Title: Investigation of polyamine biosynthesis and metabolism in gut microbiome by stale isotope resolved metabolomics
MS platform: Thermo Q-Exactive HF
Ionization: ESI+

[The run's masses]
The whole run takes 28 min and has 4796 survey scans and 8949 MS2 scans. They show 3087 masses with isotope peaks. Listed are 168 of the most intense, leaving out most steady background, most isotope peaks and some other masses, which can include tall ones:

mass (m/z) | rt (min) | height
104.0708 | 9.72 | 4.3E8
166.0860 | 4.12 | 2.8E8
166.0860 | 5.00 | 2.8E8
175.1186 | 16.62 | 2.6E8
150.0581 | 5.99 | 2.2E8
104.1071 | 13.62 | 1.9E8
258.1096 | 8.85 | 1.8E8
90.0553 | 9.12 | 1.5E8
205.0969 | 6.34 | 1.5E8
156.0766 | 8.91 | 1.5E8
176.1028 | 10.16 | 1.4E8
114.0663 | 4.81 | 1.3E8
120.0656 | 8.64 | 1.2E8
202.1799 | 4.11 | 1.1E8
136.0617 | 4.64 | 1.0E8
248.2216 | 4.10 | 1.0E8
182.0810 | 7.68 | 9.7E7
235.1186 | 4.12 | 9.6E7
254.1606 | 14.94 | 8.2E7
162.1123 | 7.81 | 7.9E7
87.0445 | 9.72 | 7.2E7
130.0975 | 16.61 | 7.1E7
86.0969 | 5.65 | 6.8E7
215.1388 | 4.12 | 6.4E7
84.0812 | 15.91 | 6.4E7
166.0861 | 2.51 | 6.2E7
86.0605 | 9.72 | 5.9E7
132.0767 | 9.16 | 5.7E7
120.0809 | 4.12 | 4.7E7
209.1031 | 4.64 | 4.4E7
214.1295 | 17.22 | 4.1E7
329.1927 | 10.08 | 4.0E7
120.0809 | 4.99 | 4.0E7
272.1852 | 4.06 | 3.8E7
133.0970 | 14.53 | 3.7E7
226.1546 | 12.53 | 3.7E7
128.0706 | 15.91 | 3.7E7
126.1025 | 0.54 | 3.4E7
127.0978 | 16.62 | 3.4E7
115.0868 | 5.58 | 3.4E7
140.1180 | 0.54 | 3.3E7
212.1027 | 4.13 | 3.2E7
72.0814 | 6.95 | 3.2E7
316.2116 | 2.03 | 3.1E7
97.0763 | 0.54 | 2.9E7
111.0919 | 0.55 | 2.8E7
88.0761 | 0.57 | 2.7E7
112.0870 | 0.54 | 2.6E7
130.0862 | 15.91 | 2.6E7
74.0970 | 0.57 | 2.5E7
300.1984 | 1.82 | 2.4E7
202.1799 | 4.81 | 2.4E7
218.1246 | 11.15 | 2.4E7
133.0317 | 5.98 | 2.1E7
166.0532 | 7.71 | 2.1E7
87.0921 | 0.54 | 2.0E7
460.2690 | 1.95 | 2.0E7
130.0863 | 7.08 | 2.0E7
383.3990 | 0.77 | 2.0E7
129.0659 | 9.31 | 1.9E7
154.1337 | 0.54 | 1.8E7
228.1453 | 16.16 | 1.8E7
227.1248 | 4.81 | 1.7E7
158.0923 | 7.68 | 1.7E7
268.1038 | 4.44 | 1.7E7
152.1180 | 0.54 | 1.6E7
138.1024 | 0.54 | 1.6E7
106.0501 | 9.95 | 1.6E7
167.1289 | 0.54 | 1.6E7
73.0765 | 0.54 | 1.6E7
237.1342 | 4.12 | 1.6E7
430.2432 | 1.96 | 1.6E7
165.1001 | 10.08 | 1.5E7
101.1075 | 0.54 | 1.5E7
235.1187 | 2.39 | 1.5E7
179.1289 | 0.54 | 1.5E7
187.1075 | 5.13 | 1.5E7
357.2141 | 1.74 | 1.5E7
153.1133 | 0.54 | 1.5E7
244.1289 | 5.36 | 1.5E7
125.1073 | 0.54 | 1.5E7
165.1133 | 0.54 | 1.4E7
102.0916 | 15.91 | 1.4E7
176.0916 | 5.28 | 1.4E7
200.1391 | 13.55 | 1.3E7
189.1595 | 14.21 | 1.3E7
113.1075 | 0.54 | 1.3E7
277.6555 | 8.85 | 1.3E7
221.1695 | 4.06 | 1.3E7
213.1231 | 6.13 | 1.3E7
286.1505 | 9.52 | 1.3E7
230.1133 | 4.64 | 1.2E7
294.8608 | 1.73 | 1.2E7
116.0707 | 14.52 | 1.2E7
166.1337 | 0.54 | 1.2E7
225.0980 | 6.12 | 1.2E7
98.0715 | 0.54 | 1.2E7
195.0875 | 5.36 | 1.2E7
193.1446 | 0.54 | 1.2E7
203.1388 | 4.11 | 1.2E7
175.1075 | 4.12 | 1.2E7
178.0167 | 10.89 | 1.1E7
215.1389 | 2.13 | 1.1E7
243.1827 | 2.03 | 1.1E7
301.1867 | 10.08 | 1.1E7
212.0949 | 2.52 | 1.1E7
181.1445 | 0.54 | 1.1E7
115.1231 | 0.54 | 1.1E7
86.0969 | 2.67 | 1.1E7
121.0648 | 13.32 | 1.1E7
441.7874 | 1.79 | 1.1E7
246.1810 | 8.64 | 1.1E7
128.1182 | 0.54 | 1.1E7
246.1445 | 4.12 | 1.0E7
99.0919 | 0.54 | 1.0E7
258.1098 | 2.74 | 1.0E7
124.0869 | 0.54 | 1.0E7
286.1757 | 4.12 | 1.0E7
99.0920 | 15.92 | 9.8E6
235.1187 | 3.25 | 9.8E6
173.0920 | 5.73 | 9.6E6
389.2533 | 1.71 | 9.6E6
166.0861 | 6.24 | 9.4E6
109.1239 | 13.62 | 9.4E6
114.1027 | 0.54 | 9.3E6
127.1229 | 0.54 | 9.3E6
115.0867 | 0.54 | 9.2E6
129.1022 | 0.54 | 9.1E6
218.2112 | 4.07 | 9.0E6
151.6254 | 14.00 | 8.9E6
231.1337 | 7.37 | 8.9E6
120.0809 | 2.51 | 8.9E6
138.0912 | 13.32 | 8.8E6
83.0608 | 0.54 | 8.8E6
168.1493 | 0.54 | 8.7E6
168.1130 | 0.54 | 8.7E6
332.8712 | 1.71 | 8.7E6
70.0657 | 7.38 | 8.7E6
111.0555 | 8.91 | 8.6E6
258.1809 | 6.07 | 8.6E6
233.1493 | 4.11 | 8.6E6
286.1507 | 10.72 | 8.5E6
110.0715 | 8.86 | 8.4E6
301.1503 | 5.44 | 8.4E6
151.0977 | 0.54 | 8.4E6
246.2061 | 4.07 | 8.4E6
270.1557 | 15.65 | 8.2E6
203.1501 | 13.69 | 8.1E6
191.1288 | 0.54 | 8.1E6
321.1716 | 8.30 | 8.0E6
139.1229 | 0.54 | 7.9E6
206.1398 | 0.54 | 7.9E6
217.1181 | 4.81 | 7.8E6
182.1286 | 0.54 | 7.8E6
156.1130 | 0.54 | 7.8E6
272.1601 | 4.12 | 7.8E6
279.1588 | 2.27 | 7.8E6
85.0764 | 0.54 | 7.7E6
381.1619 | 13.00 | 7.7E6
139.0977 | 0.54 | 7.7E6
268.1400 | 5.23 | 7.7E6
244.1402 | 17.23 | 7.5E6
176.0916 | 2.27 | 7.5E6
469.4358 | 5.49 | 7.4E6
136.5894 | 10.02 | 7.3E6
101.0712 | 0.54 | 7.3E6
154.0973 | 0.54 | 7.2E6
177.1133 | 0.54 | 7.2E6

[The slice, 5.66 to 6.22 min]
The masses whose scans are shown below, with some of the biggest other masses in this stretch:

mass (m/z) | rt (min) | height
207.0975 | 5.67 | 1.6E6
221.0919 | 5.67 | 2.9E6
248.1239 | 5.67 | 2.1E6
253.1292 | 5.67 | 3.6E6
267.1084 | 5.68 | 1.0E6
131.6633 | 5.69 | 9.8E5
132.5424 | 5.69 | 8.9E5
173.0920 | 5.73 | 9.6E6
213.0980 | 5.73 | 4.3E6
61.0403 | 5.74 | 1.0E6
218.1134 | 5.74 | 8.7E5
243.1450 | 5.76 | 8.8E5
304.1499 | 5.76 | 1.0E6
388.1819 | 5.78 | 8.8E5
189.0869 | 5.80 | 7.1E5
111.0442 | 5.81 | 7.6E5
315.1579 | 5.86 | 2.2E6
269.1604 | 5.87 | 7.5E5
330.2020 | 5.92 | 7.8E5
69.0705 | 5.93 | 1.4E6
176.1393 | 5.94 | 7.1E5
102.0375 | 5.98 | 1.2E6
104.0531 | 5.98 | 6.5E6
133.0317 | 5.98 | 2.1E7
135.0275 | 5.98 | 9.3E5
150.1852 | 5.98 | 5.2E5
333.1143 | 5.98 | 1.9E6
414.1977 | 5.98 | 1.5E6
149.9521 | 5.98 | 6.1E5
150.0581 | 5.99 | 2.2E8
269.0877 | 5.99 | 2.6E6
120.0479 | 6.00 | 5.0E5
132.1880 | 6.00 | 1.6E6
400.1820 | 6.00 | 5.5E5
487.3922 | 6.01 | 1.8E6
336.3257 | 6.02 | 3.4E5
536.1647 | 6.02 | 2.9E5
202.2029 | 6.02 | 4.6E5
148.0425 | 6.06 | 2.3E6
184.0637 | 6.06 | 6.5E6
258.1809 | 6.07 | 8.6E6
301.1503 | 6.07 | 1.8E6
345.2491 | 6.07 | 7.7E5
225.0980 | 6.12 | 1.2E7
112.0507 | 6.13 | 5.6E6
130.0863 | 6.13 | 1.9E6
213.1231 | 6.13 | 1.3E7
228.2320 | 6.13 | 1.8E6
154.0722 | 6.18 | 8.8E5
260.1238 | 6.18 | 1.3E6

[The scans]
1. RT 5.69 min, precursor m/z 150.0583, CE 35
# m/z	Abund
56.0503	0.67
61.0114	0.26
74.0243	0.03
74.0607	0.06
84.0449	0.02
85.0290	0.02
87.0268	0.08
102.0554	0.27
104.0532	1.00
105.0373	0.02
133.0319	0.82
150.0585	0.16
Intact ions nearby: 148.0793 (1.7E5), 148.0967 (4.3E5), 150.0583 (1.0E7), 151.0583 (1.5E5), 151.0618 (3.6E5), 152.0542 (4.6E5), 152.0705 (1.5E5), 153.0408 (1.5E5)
[M+H]+ of Methionine (C5H11NO2S); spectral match. C(CSC)C(N)C(=O)O. Class: Carboxylic acids and derivatives.

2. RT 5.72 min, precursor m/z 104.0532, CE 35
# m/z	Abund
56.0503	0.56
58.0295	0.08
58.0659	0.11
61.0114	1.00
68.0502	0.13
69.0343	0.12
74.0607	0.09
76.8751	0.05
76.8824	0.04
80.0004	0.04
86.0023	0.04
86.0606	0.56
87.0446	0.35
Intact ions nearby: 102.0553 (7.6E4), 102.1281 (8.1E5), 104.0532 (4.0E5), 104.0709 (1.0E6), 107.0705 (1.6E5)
Elutes with scan 1, which has this ion among its fragments, so it may be a piece broken off in the ion source. From this scan alone: Losses from the precursor: CH4S to 56.0503. Best ion formula, uncertain: C4H10NS+. Possibly formed in the source. (p = 0.86) The spectrum may be mixed.

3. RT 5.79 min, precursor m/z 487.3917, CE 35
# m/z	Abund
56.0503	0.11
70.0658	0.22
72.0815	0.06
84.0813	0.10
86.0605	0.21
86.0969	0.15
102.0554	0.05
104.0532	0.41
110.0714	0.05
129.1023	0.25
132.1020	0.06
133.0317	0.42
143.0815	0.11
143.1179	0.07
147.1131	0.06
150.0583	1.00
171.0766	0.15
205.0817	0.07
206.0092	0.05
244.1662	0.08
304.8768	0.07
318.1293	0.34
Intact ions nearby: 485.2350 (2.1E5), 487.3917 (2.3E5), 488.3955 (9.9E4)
Small ions: 171.0766 C7H11N2O3+, 129.1023 C6H13N2O+, 86.0969 C5H12N+, 86.0605 C4H8NO+, 70.0658 C4H8N+. Ranked ion formulas (unconfirmed): C27H55N2O3S+, score 0.26.

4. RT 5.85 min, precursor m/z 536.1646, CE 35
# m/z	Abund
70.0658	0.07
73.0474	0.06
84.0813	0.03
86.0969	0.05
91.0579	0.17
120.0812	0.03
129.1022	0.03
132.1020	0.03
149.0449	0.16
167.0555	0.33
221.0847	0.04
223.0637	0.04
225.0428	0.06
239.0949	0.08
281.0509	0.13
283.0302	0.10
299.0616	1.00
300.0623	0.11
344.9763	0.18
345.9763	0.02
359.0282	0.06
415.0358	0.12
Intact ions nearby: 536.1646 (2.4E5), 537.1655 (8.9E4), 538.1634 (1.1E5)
Small ions: 149.0449 C5H9O5+, 70.0658 C4H8N+.

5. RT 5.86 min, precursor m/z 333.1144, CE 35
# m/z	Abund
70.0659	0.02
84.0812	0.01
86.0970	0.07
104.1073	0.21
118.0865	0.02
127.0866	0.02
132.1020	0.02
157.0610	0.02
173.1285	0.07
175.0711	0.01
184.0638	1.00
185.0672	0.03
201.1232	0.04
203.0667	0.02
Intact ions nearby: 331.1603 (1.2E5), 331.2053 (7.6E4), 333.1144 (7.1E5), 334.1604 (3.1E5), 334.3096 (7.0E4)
Small ions: 104.1073 C5H14NO+, 86.0970 C5H12N+. Ranked ion formulas (unconfirmed): C12H22N4O3PS+, score 0.20.

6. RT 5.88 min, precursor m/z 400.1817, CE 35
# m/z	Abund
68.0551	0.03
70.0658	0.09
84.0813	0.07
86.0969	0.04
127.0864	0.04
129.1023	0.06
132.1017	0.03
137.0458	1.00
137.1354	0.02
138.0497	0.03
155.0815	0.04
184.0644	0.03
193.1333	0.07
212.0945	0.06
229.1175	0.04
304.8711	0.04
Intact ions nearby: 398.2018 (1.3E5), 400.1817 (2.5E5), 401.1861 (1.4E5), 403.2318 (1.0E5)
Small ions: 137.0458 C5H5N4O+, 129.1023 C6H13N2O+, 84.0813 C5H10N+, 70.0658 C4H8N+.

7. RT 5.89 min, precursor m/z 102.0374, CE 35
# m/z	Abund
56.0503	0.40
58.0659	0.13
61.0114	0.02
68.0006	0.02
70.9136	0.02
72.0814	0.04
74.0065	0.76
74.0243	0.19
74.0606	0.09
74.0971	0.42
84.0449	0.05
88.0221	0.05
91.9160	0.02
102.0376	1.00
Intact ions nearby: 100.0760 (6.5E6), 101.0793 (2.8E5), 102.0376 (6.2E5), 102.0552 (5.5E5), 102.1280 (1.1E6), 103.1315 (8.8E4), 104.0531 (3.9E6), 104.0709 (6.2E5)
Losses from the precursor: C2H4 to 74.0065. Small ions: 56.0503 C3H6N+. The spectrum may be mixed.

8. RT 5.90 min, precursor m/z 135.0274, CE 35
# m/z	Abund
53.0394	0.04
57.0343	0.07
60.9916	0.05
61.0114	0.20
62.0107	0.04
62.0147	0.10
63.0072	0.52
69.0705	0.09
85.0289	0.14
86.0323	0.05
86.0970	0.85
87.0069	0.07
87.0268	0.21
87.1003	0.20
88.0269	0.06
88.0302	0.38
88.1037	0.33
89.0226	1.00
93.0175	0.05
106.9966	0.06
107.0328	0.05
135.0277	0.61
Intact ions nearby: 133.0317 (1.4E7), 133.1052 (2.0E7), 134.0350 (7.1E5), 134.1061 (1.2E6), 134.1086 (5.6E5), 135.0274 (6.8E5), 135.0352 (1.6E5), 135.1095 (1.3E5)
Losses from the precursor: CH2O2 to 89.0226. Small ions: 85.0289 C4H5O2+.

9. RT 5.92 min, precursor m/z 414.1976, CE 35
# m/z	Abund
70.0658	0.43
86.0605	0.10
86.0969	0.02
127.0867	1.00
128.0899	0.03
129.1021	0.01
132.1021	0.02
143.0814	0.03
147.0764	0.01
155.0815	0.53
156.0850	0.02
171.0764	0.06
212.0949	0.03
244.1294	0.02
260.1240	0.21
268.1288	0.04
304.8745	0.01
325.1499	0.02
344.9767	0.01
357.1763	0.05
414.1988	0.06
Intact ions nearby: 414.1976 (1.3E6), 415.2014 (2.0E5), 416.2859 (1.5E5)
Likely formula C17H27N5O7 ([M+H]+, ion C17H28N5O7+). (p = 0.97). Likely class: Polypeptides.
Chance of each structure for C17H27N5O7 [M+H]+: CC(NC(=O)CNC(=O)C1CC(O)CN1C(=O)C1CCCN1C(=O)CN)C(=O)O (in silico) (14%); other (86%)

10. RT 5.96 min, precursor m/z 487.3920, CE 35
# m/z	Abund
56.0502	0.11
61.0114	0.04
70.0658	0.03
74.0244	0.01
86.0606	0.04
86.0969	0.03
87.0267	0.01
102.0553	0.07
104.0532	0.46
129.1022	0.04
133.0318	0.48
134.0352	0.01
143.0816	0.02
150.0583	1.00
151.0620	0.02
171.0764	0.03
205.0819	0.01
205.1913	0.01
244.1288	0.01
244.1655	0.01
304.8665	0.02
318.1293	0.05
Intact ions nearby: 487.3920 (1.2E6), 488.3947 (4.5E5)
Level 3: related to the [M+H]+ ion of Met-C23:0, CCCCCCCCCCCCCCCCCCCCCCC(=O)NC(CCSC)C(=O)O, with +N -CH (+0.9952 Da). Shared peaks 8, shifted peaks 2. Ion C27H55N2O3S+, neutral C27H54N2O3S. The formula is firmer than the structure.

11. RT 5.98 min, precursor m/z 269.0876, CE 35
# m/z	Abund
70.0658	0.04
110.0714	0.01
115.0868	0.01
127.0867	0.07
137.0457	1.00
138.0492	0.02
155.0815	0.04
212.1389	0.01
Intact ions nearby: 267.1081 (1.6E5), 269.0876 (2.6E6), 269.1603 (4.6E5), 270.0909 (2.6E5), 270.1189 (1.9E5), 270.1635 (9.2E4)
Losses from the precursor: C5H8O4 to 137.0457. [M+H]+ of C10H12N4O5, probably Inosine, O=c1nc[nH]c2c1ncn2C1OC(CO)C(O)C1O. (p = 0.88).
Chance of each structure for C10H12N4O5 [M+H]+: Inosine, O=c1nc[nH]c2c1ncn2C1OC(CO)C(O)C1O (88%); other (12%)

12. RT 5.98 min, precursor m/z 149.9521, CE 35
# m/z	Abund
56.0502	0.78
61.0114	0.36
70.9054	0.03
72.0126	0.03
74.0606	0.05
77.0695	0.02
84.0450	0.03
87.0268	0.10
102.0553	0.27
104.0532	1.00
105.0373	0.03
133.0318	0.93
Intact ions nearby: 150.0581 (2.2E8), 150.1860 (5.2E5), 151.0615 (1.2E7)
Unknown. The spectrum may be mixed.

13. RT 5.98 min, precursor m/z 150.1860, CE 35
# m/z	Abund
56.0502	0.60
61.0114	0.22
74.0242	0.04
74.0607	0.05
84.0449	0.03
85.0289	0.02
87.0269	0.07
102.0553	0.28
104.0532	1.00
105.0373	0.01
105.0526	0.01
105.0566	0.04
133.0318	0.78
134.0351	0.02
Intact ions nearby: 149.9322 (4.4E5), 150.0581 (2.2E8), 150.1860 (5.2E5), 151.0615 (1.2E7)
No annotation. The spectrum may be mixed.

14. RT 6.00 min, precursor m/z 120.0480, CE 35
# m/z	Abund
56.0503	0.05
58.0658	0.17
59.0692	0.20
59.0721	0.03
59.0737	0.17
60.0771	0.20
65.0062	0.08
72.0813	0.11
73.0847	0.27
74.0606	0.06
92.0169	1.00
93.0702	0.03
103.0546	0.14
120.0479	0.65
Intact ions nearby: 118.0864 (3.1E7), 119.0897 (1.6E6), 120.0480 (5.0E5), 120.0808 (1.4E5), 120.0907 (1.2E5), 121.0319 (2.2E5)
Losses from the precursor: C2H4 to 92.0169. Small ions: 74.0606 C3H8NO+, 72.0813 C4H10N+, 58.0658 C3H8N+, 56.0503 C3H6N+. Ranked ion formulas (unconfirmed): C4H10NOS+, score 0.20.

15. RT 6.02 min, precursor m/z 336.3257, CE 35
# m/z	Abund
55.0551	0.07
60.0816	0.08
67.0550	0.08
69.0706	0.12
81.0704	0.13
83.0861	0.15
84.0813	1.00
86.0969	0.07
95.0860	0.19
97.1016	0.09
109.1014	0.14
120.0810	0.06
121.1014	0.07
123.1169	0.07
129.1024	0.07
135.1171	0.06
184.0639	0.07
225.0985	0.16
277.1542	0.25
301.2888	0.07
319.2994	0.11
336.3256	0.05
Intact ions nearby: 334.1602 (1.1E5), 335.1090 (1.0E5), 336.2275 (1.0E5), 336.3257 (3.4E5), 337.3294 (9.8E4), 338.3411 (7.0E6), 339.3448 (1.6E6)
Peaks explained: 95.0860 C7H11+, 84.0813 C5H10N+. Best ion formula, uncertain: C22H42NO+. (p = 0.78)

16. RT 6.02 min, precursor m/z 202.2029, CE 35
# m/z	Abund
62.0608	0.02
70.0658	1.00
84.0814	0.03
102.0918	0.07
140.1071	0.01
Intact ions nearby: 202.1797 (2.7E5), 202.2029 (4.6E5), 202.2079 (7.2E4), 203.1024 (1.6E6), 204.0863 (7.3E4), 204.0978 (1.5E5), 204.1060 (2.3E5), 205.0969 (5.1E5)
Unassigned.

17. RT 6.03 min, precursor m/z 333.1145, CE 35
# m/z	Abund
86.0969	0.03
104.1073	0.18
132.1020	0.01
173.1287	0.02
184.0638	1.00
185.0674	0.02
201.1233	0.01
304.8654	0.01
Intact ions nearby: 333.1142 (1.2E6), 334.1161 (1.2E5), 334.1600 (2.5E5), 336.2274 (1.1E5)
Small ions: 104.1073 C5H14NO+. Ranked ion formulas (unconfirmed): C12H22N4O3PS+, score 0.21.

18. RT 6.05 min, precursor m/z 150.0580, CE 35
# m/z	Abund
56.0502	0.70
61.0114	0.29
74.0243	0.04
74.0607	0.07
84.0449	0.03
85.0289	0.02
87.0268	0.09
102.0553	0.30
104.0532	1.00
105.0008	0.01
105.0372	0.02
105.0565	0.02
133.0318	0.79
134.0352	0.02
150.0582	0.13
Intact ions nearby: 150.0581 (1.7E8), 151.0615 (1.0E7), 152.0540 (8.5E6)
Putatively Methionine (C5H11NO2S, [M+H]+): CSCCC(N)C(=O)O Isomers are not excluded. Class: Organic acids and derivatives / Carboxylic acids and derivatives.

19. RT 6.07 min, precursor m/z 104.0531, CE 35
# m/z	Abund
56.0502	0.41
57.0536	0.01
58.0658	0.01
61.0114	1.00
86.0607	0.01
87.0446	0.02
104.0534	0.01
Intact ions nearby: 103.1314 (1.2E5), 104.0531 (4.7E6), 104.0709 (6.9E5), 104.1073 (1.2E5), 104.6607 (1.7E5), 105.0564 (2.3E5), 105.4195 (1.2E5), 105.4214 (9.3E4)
This mass peaks at the same time as that of scan 1, whose fragments include this mass, so it may be a piece formed before the scan. From this scan alone: Ion formula C4H10NS+; adduct and structure open. Possibly formed in the source. (p = 1.00)

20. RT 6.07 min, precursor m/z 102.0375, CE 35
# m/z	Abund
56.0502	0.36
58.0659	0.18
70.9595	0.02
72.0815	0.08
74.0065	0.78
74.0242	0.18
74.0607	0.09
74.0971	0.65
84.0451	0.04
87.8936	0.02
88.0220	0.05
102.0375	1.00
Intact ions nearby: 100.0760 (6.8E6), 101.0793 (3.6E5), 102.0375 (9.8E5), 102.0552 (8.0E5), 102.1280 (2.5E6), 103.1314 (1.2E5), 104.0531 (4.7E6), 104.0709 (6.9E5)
Losses from the precursor: C2H4 to 74.0065. Small ions: 56.0502 C3H6N+. The spectrum may be mixed.

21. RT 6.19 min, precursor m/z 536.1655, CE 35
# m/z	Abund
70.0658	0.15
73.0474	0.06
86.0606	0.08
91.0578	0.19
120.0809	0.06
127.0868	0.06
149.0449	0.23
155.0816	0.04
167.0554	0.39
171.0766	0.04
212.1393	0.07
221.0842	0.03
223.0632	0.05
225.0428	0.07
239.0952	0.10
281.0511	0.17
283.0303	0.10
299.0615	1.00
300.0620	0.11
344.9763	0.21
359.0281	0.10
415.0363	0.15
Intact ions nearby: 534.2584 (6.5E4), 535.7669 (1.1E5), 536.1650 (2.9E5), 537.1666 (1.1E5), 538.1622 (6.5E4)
Small ions: 149.0449 C5H9O5+, 127.0868 C6H11N2O+, 120.0809 C8H10N+, 86.0606 C4H8NO+, 70.0658 C4H8N+.

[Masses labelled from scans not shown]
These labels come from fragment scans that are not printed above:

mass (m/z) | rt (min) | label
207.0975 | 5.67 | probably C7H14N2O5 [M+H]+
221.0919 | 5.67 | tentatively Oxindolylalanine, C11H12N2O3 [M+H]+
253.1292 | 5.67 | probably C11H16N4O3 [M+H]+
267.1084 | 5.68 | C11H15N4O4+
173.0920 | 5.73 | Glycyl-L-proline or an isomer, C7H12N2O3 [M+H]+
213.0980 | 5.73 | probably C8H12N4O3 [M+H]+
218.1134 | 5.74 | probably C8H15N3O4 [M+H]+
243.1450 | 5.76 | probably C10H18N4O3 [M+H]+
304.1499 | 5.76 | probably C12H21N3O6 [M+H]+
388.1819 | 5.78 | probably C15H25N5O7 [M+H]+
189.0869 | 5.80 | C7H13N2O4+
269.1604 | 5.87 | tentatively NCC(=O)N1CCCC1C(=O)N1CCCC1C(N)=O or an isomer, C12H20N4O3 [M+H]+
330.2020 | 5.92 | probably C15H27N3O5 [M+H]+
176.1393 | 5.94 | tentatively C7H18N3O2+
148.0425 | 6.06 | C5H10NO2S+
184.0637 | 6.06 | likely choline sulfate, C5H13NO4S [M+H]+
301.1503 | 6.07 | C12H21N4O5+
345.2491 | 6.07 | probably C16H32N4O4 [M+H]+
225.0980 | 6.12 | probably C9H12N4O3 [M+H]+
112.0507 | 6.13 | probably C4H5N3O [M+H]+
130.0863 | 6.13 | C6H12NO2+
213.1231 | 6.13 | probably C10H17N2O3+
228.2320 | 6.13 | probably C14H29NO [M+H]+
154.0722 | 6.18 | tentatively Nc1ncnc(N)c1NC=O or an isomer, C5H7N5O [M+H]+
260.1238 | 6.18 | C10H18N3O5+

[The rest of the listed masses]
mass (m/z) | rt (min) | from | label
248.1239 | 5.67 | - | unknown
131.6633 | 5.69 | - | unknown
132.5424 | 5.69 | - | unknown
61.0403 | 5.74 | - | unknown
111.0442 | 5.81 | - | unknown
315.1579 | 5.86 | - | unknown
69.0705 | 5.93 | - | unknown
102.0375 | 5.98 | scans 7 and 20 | unknown
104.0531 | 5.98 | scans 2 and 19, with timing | C4H10NS+, probably an in-source fragment of the molecule that gives 150.0581 (putatively Methionine)
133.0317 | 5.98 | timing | probably [M+H-NH3]+ of the molecule that gives 150.0581 (putatively Methionine)
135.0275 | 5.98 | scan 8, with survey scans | probably an isotope peak of 133.0317
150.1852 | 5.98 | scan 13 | unknown
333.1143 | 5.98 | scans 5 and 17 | unknown
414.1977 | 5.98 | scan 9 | probably C17H27N5O7 [M+H]+
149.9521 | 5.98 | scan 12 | unknown
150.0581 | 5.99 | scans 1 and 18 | putatively Methionine, C5H11NO2S [M+H]+
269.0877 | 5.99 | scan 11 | likely Inosine, C10H12N4O5 [M+H]+
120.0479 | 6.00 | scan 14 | unknown
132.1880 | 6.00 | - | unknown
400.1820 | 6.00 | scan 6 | unknown
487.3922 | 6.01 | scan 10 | probably C27H54N2O3S [M+H]+
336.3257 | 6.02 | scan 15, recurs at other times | tentatively C22H42NO+ (perhaps background, or a peak's tail)
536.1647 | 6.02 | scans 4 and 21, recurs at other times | unknown (perhaps background, or a peak's tail)
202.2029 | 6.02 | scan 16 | unknown
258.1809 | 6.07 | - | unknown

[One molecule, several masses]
- At 5.99 min, 3 masses probably come from one molecule, putatively Methionine (C5H11NO2S): 150.0581 [M+H]+, 133.0317 [M+H-NH3]+ and 104.0531 fragment.